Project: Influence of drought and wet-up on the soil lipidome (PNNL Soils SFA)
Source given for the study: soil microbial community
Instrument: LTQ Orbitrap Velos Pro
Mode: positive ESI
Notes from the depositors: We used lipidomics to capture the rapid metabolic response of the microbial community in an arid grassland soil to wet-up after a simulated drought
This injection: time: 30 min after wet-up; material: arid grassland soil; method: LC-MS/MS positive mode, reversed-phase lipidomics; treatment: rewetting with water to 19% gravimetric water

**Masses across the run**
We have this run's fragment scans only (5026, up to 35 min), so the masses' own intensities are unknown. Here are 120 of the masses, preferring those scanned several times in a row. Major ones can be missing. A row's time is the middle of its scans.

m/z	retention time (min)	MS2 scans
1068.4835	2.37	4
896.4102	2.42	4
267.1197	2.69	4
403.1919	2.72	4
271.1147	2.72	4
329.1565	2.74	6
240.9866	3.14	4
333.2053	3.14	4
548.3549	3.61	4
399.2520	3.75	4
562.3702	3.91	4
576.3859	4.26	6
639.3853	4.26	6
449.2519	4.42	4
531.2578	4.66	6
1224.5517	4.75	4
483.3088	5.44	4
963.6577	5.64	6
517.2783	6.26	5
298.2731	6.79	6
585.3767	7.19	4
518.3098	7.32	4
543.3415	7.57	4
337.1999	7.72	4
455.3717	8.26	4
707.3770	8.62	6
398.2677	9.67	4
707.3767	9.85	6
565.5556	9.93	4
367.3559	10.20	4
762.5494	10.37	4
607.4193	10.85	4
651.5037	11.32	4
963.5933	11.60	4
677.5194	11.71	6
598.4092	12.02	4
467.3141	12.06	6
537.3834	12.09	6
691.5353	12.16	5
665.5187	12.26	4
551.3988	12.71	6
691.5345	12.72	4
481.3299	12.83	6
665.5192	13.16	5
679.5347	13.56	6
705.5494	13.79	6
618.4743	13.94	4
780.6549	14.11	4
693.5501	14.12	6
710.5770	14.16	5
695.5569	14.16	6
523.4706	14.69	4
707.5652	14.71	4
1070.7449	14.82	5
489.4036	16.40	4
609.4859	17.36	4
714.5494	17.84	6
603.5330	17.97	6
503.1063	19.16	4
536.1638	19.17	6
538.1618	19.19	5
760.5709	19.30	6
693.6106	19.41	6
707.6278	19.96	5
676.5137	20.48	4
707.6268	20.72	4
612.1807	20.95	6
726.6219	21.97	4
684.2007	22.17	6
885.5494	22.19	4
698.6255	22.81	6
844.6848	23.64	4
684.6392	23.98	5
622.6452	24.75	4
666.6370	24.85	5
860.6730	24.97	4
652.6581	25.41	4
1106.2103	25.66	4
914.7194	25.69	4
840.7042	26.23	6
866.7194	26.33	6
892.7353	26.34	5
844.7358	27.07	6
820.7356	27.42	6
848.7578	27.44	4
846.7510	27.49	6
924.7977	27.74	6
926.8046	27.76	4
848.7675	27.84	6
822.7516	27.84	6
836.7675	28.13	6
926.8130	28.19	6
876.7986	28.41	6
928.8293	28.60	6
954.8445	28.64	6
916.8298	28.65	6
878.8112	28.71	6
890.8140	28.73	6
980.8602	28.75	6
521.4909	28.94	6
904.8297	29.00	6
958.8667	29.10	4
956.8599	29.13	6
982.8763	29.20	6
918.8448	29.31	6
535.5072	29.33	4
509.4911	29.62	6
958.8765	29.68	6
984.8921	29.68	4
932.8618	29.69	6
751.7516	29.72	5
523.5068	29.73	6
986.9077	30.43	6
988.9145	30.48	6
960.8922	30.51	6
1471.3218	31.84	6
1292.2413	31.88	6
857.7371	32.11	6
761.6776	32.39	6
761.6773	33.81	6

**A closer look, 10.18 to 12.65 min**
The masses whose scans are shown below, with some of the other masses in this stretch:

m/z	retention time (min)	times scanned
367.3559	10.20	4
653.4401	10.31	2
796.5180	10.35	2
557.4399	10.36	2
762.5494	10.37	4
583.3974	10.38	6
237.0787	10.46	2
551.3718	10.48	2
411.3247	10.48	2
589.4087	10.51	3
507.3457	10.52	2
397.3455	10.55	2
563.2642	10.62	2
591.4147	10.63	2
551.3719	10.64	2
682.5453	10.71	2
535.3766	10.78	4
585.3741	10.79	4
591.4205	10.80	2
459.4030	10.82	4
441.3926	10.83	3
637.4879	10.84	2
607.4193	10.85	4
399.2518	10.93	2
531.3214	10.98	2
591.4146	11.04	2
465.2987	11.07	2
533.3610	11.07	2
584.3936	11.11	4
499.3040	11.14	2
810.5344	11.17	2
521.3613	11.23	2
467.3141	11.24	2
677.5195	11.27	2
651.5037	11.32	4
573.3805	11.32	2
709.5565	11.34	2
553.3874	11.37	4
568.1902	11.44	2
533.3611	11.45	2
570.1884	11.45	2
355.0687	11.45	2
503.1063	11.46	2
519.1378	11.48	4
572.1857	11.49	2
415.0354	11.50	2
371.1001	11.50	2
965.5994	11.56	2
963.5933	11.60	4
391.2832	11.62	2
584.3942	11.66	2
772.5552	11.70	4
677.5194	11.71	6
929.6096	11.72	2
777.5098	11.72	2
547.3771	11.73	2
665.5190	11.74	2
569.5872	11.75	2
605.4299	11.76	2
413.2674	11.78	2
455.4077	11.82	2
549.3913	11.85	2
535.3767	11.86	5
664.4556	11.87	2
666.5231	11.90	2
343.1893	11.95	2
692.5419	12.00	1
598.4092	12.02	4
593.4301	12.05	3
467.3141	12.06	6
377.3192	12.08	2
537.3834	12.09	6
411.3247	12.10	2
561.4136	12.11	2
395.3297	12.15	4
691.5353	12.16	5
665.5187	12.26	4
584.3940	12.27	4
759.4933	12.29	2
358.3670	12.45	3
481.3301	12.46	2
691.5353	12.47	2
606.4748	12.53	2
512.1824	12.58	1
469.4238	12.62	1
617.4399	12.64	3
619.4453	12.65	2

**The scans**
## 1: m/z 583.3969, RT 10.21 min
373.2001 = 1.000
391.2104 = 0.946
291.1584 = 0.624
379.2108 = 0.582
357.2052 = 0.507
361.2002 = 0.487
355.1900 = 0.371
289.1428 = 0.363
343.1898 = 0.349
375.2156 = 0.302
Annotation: C36H55O6+; most likely C36H54O6 as [M+H]+. No structure assigned. Estimated probability 0.95.
Fragment ions: 289.1428 C17H21O4+; 291.1584 C17H23O4+; 343.1898 C21H27O4+; 355.1900 C22H27O4+; 357.2052 C22H29O4+; 361.2002 C21H29O5+; 373.2001 C22H29O5+; 375.2156 C22H31O5+; 379.2108 C21H31O6+; 391.2104 C22H31O6+ (C14H24 lost)

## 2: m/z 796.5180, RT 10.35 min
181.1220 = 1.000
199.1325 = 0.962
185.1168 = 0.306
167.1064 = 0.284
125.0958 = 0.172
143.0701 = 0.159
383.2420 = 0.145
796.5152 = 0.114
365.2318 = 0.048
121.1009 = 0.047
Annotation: Putatively Trinactin (C43H70O12, [M+NH4]+): CCC1CC2CCC(O2)C(C)C(=O)OC(CC)CC2CCC(O2)C(C)C(=O)OC(CC)CC2CCC(O2)C(C)C(=O)OC(C)CC2CCC(O2)C(C)C(=O)O1. Belongs to Macrolides and analogues.
Fragment ions: 121.1009 C9H13+; 125.0958 C8H13O+; 143.0701 C7H11O3+; 167.1064 C10H15O2+; 181.1220 C11H17O2+; 185.1168 C10H17O3+; 199.1325 C11H19O3+; 365.2318 C21H33O5+; 383.2420 C21H35O6+; 796.5152 C43H74NO12+ (precursor)

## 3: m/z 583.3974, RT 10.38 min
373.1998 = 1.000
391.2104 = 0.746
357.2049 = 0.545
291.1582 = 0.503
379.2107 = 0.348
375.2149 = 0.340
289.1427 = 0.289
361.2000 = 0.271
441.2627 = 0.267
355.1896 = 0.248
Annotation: C36H55O6+; most likely C36H54O6 as [M+H]+. No structure assigned. Estimated probability 0.95.
Fragment ions: 289.1427 C17H21O4+; 291.1582 C17H23O4+; 355.1896 C22H27O4+; 357.2049 C22H29O4+; 361.2000 C21H29O5+; 373.1998 C22H29O5+; 375.2149 C22H31O5+; 379.2107 C21H31O6+; 391.2104 C22H31O6+ (C14H24 lost); 441.2627 C27H37O5+ (C9H18O lost)

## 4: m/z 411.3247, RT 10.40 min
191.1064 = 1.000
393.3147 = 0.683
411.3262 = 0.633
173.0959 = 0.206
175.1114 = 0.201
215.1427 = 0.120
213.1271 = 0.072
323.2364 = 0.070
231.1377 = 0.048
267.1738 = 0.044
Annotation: Composition C28H43O2+; not identified further. Estimated probability 1.00. Likely class: Steroids and steroid derivatives.
Fragment ions: 173.0959 C12H13O+; 175.1114 C12H15O+; 191.1064 C12H15O2+; 213.1271 C15H17O+ (C13H26O lost); 215.1427 C15H19O+ (C13H24O lost); 231.1377 C15H19O2+ (C13H24 lost); 267.1738 C19H23O+ (C9H20O lost); 323.2364 C23H31O+ (C5H12O lost); 393.3147 C28H41O+ (H2O lost); 411.3262 C28H43O2+ (precursor)
Structure candidates, most likely first: 10% C=C(CCC(C)C1CCC2C3=C(CCC21C)C1(C)CCC(O)CC1=CC3=O)C(C)C as [M+H]+ (in silico); 4% Ergosterol peroxide, CC(C)C(C)C=CC(C)C1CCC2C1(C)CCC1C23C=CC2(CC(O)CCC12C)OO3 as [M+H-H2O]+; 86% not listed

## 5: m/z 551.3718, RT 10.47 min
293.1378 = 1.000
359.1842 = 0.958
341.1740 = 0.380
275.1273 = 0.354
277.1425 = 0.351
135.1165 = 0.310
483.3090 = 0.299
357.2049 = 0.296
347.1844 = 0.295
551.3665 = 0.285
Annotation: Best ion formula, uncertain: C35H51O5+. Estimated probability 0.76. Likely class: Prenol lipids.
Fragment ions: 135.1165 C10H15+; 275.1273 C16H19O4+; 277.1425 C16H21O4+; 293.1378 C16H21O5+; 341.1740 C21H25O4+; 347.1844 C20H27O5+; 357.2049 C22H29O4+ (C13H22O lost); 359.1842 C21H27O5+ (C14H24 lost); 483.3090 C30H43O5+ (C5H8 lost); 551.3665 C35H51O5+ (precursor)

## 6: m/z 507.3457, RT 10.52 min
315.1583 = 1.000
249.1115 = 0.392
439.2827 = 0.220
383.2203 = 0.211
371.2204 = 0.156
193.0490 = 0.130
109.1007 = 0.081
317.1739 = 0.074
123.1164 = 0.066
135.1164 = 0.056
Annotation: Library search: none. Formula candidates: C33H47O4+ 0.90. If C33H47O4+: peaks explained: 439.2827 C28H39O4+, 383.2203 C24H31O4+, 371.2204 C23H31O4+, 317.1739 C19H25O4+, 315.1583 C19H23O4+, 249.1115 C14H17O4+, 193.0490 C10H9O4+, 135.1164 C10H15+, 123.1164 C9H15+, 109.1007 C8H13+. Mass differences fit C5H8 to 439.2827.

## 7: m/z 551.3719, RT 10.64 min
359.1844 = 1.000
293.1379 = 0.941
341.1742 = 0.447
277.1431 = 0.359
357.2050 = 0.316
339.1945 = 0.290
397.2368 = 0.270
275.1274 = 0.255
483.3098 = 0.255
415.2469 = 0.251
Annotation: Best ion formula, uncertain: C35H51O5+. Estimated probability 0.76. Likely class: Prenol lipids.
Fragment ions: 275.1274 C16H19O4+; 277.1431 C16H21O4+; 293.1379 C16H21O5+; 339.1945 C22H27O3+; 341.1742 C21H25O4+; 357.2050 C22H29O4+ (C13H22O lost); 359.1844 C21H27O5+ (C14H24 lost); 397.2368 C25H33O4+ (C10H18O lost); 415.2469 C25H35O5+ (C10H16 lost); 483.3098 C30H43O5+ (C5H8 lost)

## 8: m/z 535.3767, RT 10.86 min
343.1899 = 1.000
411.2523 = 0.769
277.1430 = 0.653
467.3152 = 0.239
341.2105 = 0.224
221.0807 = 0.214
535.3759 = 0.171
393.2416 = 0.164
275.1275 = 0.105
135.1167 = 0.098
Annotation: Best ion formula, uncertain: C35H51O4+. Estimated probability 0.76.
Fragment ions: 135.1167 C10H15+; 221.0807 C12H13O4+; 275.1275 C16H19O4+; 277.1430 C16H21O4+; 341.2105 C22H29O3+ (C13H22O lost); 343.1899 C21H27O4+ (C14H24 lost); 393.2416 C26H33O3+ (C9H18O lost); 411.2523 C26H35O4+ (C9H16 lost); 467.3152 C30H43O4+ (C5H8 lost); 535.3759 C35H51O4+ (precursor)

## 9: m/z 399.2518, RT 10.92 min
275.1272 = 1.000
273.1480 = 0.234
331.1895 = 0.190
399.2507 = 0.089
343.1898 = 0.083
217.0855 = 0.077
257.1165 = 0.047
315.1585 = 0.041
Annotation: Composition C25H35O4+; not identified further. Estimated probability 1.00.
Fragment ions: 217.0855 C13H13O3+ (C12H22O lost); 257.1165 C16H17O3+ (C9H18O lost); 273.1480 C17H21O3+ (C8H14O lost); 275.1272 C16H19O4+ (C9H16 lost); 315.1585 C19H23O4+ (C6H12 lost); 331.1895 C20H27O4+ (C5H8 lost); 343.1898 C21H27O4+ (C4H8 lost); 399.2507 C25H35O4+ (precursor)

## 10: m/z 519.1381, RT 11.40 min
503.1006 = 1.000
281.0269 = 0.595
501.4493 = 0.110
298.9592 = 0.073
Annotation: Reads as siloxane background ion. This scan alone may not settle the call. Estimated probability 0.93.

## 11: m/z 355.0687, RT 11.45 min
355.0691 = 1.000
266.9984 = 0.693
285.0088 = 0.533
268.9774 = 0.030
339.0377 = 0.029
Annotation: Reads as siloxane background ion. Estimated probability 0.95.

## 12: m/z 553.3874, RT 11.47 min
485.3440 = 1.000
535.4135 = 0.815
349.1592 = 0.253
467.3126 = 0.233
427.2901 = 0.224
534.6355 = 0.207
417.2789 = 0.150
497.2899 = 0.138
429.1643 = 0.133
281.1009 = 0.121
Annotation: Composition C35H53O5+; not identified further. This scan alone may not settle the call. Much of the strong signal is not assigned to this ion.

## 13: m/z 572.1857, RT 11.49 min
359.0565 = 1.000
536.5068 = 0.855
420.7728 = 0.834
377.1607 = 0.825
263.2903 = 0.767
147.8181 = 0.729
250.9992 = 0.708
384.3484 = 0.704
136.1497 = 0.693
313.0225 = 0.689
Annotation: Best ion formula, uncertain: C29H26F3N5NaO3+.

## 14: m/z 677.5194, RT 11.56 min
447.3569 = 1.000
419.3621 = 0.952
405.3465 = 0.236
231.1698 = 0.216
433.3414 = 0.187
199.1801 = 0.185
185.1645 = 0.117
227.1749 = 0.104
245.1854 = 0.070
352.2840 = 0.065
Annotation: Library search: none. Formula candidates: C36H74N2O7P+ 0.25; C38H69N4O6+ 0.11.

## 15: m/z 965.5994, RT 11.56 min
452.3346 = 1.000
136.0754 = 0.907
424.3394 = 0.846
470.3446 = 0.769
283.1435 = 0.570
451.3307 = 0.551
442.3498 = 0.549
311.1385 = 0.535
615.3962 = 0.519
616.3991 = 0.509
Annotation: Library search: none. No formula scored well. Small ions: 136.0754 C8H10NO+. Commonly read as 136.0754 (tyrosine immonium), though other structures fit.

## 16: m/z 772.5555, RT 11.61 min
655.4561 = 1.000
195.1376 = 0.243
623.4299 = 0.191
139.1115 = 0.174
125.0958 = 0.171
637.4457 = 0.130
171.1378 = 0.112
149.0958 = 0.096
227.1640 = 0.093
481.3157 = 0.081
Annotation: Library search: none. No formula scored well. Small ions: 171.1378 C10H19O2+, 149.0958 C10H13O+, 139.1115 C9H15O+, 125.0958 C8H13O+.

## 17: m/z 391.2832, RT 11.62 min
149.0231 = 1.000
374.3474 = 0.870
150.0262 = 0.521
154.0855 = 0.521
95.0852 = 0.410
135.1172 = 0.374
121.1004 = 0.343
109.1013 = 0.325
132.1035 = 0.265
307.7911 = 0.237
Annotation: C24H39O4+; most likely C24H38O4 as [M+H]+. No structure assigned. Much of the strong signal is not assigned to this ion.

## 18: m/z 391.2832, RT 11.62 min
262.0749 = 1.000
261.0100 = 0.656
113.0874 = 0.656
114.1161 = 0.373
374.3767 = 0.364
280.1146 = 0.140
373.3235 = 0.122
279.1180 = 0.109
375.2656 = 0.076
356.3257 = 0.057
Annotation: Composition C24H39O4+; not identified further. This scan alone may not settle the call. Much of the strong signal is not assigned to this ion.

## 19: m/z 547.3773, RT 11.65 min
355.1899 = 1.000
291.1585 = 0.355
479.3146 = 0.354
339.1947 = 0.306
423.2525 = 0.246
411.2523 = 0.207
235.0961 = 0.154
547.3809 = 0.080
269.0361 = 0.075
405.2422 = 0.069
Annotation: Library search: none. Formula candidates: C36H51O4+ 0.88. If C36H51O4+: assigned product ions: 479.3146 C31H43O4+, 423.2525 C27H35O4+, 411.2523 C26H35O4+, 405.2422 C27H33O3+, 355.1899 C22H27O4+, 339.1947 C22H27O3+, 291.1585 C17H23O4+, 235.0961 C13H15O4+. Mass differences fit C5H8 to 479.3146.

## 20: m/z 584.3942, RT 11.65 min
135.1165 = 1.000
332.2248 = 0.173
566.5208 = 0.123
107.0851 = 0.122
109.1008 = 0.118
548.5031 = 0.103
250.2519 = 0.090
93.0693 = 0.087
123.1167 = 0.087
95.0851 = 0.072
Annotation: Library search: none. No formula scored well. Small ions: 135.1165 C10H15+, 123.1167 C9H15+, 109.1008 C8H13+, 107.0851 C8H11+, 95.0851 C7H11+, 93.0693 C7H9+.

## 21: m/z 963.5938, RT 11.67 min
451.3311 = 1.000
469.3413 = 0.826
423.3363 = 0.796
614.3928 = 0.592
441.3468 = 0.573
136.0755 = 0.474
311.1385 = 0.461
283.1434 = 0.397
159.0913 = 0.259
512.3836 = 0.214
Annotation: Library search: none. No formula scored well. Small ions: 159.0913 C10H11N2+, 136.0755 C8H10NO+. Commonly read as 159.0913 (tryptophan immonium), 136.0755 (tyrosine immonium), though other structures fit.

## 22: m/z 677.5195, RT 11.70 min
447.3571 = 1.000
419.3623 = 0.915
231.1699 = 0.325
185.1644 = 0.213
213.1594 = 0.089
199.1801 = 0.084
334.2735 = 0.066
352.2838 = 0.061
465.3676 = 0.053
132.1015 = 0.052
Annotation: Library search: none. Formula candidates: C36H74N2O7P+ 0.20; C38H69N4O6+ 0.11. Small ions: 132.1015 C6H14NO2+.

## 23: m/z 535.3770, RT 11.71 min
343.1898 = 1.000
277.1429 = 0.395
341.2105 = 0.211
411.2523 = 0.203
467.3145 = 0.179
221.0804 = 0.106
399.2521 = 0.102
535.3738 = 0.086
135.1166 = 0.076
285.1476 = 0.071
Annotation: Best ion formula, uncertain: C35H51O4+. Estimated probability 0.76. Likely class: Prenol lipids.
Fragment ions: 135.1166 C10H15+; 221.0804 C12H13O4+; 277.1429 C16H21O4+; 285.1476 C18H21O3+; 341.2105 C22H29O3+ (C13H22O lost); 343.1898 C21H27O4+ (C14H24 lost); 399.2521 C25H35O4+ (C10H16 lost); 411.2523 C26H35O4+ (C9H16 lost); 467.3145 C30H43O4+ (C5H8 lost); 535.3738 C35H51O4+ (precursor)

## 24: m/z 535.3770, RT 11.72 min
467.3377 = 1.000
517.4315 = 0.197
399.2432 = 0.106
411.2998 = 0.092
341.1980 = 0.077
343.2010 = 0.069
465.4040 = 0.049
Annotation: Best ion formula, uncertain: C35H51O4+. This scan alone may not settle the call. Much of the strong signal is not assigned to this ion.

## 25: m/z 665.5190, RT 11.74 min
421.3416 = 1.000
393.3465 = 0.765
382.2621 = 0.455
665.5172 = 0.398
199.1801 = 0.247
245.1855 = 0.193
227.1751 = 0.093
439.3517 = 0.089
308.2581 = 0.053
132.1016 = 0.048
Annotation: C37H69N4O6+; most likely C37H68N4O6 as [M+H]+. No structure assigned. Estimated probability 0.90.
Fragment ions: 132.1016 C6H14NO2+; 199.1801 C11H23N2O+; 227.1751 C12H23N2O2+; 245.1855 C12H25N2O3+; 308.2581 C19H34NO2+; 393.3465 C24H45N2O2+; 421.3416 C25H45N2O3+; 439.3517 C25H47N2O4+; 665.5172 C37H69N4O6+ (precursor)

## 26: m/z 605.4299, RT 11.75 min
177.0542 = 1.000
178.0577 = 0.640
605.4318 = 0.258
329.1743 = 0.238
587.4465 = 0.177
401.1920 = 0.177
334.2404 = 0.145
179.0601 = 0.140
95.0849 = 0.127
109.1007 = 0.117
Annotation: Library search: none. No formula scored well. Small ions: 109.1007 C8H13+, 95.0849 C7H11+.

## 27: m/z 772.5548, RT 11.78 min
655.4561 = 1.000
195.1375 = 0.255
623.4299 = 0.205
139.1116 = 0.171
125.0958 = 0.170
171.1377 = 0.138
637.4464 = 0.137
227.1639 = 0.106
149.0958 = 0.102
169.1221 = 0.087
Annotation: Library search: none. No formula scored well. Small ions: 171.1377 C10H19O2+, 169.1221 C10H17O2+, 149.0958 C10H13O+, 139.1116 C9H15O+, 125.0958 C8H13O+.

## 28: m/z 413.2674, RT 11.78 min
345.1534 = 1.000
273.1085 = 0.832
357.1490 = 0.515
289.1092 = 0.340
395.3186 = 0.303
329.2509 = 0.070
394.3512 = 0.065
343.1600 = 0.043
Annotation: Composition C26H37O4+; not identified further. This scan alone may not settle the call. Much of the strong signal is not assigned to this ion.

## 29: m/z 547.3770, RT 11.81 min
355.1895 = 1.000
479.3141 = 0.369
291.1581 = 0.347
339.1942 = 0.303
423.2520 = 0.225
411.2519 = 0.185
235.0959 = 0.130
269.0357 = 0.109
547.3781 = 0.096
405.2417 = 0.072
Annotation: Best ion formula, uncertain: C36H51O4+. Another ion of the same compound would help confirm this. Estimated probability 0.52.
Fragment ions: 235.0959 C13H15O4+; 291.1581 C17H23O4+; 339.1942 C22H27O3+; 355.1895 C22H27O4+ (C14H24 lost); 405.2417 C27H33O3+ (C9H18O lost); 411.2519 C26H35O4+ (C10H16 lost); 423.2520 C27H35O4+ (C9H16 lost); 479.3141 C31H43O4+ (C5H8 lost); 547.3781 C36H51O4+ (precursor)

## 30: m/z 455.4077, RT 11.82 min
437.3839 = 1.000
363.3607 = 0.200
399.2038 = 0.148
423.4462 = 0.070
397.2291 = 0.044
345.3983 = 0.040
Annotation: Best ion formula, uncertain: C28H55O4+. This scan alone may not settle the call. Much of the strong signal is not assigned to this ion.

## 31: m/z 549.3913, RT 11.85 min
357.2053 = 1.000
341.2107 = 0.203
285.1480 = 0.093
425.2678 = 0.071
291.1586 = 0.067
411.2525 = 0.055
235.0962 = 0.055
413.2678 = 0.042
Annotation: Best ion formula, uncertain: C36H53O4+. Estimated probability 0.79. Likely class: Prenol lipids.
Fragment ions: 235.0962 C13H15O4+; 285.1480 C18H21O3+; 291.1586 C17H23O4+; 341.2107 C22H29O3+; 357.2053 C22H29O4+ (C14H24 lost); 411.2525 C26H35O4+ (C10H18 lost); 413.2678 C26H37O4+ (C10H16 lost); 425.2678 C27H37O4+ (C9H16 lost)

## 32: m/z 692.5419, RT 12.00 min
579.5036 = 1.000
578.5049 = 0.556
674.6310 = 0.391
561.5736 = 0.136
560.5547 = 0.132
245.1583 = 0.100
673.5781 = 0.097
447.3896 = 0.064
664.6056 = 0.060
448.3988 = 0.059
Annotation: Reads as inorganic or metal-containing ion. Estimated probability 0.65.

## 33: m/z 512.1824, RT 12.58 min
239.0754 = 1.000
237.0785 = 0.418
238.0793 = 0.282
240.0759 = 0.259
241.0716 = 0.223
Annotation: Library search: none. Formula candidates: C20H31N3NaO11+ 0.12.

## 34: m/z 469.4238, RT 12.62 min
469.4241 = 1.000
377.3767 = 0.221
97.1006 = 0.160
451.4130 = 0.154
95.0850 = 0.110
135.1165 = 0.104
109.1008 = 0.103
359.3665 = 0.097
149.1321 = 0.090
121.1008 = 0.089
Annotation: A weak lead: MG 26:1, C29H56O4, [M+H]+. Estimated probability 0.61.
Fragment ions: 95.0850 C7H11+; 97.1006 C7H13+; 109.1008 C8H13+; 121.1008 C9H13+; 135.1165 C10H15+; 149.1321 C11H17+; 359.3665 C26H47+; 377.3767 C26H49O+ (C3H8O3 lost); 451.4130 C29H55O3+ (H2O lost); 469.4241 C29H57O4+ (precursor)

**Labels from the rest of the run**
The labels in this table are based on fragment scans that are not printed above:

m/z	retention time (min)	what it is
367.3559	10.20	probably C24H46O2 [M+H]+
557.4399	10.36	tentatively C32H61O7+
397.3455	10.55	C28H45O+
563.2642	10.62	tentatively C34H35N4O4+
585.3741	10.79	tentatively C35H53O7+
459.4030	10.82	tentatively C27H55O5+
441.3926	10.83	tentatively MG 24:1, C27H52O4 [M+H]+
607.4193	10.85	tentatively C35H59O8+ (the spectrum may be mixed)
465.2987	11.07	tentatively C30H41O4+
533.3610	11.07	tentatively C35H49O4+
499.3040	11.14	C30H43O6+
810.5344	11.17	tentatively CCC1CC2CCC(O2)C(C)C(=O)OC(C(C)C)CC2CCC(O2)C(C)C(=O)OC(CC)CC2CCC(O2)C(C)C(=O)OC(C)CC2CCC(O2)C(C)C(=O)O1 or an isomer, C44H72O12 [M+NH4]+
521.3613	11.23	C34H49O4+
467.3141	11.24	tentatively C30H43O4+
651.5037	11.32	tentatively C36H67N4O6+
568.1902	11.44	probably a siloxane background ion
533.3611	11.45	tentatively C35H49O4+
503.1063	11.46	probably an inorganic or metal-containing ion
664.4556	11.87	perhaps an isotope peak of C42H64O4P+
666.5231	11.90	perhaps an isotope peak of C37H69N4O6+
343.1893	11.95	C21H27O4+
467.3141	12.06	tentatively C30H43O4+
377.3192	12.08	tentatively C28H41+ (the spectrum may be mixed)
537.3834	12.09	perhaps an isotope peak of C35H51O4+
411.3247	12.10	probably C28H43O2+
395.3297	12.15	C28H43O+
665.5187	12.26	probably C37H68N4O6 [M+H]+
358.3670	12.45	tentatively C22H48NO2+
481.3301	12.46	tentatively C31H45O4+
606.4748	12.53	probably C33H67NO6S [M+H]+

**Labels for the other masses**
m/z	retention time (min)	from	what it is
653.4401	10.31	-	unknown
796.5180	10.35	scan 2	putatively Trinactin, C43H70O12 [M+NH4]+
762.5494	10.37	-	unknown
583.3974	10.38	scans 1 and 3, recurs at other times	probably C36H54O6 [M+H]+ (perhaps background, or a peak's tail)
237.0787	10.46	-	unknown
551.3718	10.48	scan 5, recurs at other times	tentatively C35H51O5+ (perhaps background, or a peak's tail)
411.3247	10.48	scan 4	C28H43O2+
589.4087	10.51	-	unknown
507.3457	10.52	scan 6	unknown
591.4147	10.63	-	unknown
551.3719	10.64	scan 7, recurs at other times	tentatively C35H51O5+ (perhaps background, or a peak's tail)
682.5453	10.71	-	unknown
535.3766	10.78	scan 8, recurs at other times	tentatively C35H51O4+ (perhaps background, or a peak's tail)
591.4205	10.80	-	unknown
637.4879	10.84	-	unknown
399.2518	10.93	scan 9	C25H35O4+
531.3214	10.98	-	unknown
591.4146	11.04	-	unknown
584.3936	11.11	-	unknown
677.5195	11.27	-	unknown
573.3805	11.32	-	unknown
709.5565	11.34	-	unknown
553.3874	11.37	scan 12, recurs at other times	probably C35H53O5+ (the spectrum may be mixed) (perhaps background, or a peak's tail)
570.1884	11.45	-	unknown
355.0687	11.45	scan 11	probably a siloxane background ion
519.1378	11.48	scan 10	probably a siloxane background ion
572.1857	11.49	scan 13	tentatively C29H26F3N5NaO3+
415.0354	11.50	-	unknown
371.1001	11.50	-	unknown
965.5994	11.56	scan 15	unknown
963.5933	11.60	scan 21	unknown
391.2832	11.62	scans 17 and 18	probably C24H38O4 [M+H]+ (the spectrum may be mixed)
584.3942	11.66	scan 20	unknown
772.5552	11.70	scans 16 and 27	unknown
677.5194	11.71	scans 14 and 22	unknown
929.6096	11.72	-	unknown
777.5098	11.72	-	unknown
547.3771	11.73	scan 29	tentatively C36H51O4+
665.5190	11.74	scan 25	probably C37H68N4O6 [M+H]+
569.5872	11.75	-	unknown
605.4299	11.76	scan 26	unknown
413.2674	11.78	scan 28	probably C26H37O4+ (the spectrum may be mixed)
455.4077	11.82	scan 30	tentatively C28H55O4+ (the spectrum may be mixed)
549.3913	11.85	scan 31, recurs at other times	tentatively C36H53O4+ (perhaps background, or a peak's tail)
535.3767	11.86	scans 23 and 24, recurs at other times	tentatively C35H51O4+ (perhaps background, or a peak's tail)
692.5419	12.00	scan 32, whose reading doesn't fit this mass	unknown
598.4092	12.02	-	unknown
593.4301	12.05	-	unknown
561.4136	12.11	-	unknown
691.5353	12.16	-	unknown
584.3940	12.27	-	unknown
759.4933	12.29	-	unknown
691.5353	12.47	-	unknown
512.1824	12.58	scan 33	unknown
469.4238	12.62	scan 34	tentatively MG 26:1, C29H56O4 [M+H]+
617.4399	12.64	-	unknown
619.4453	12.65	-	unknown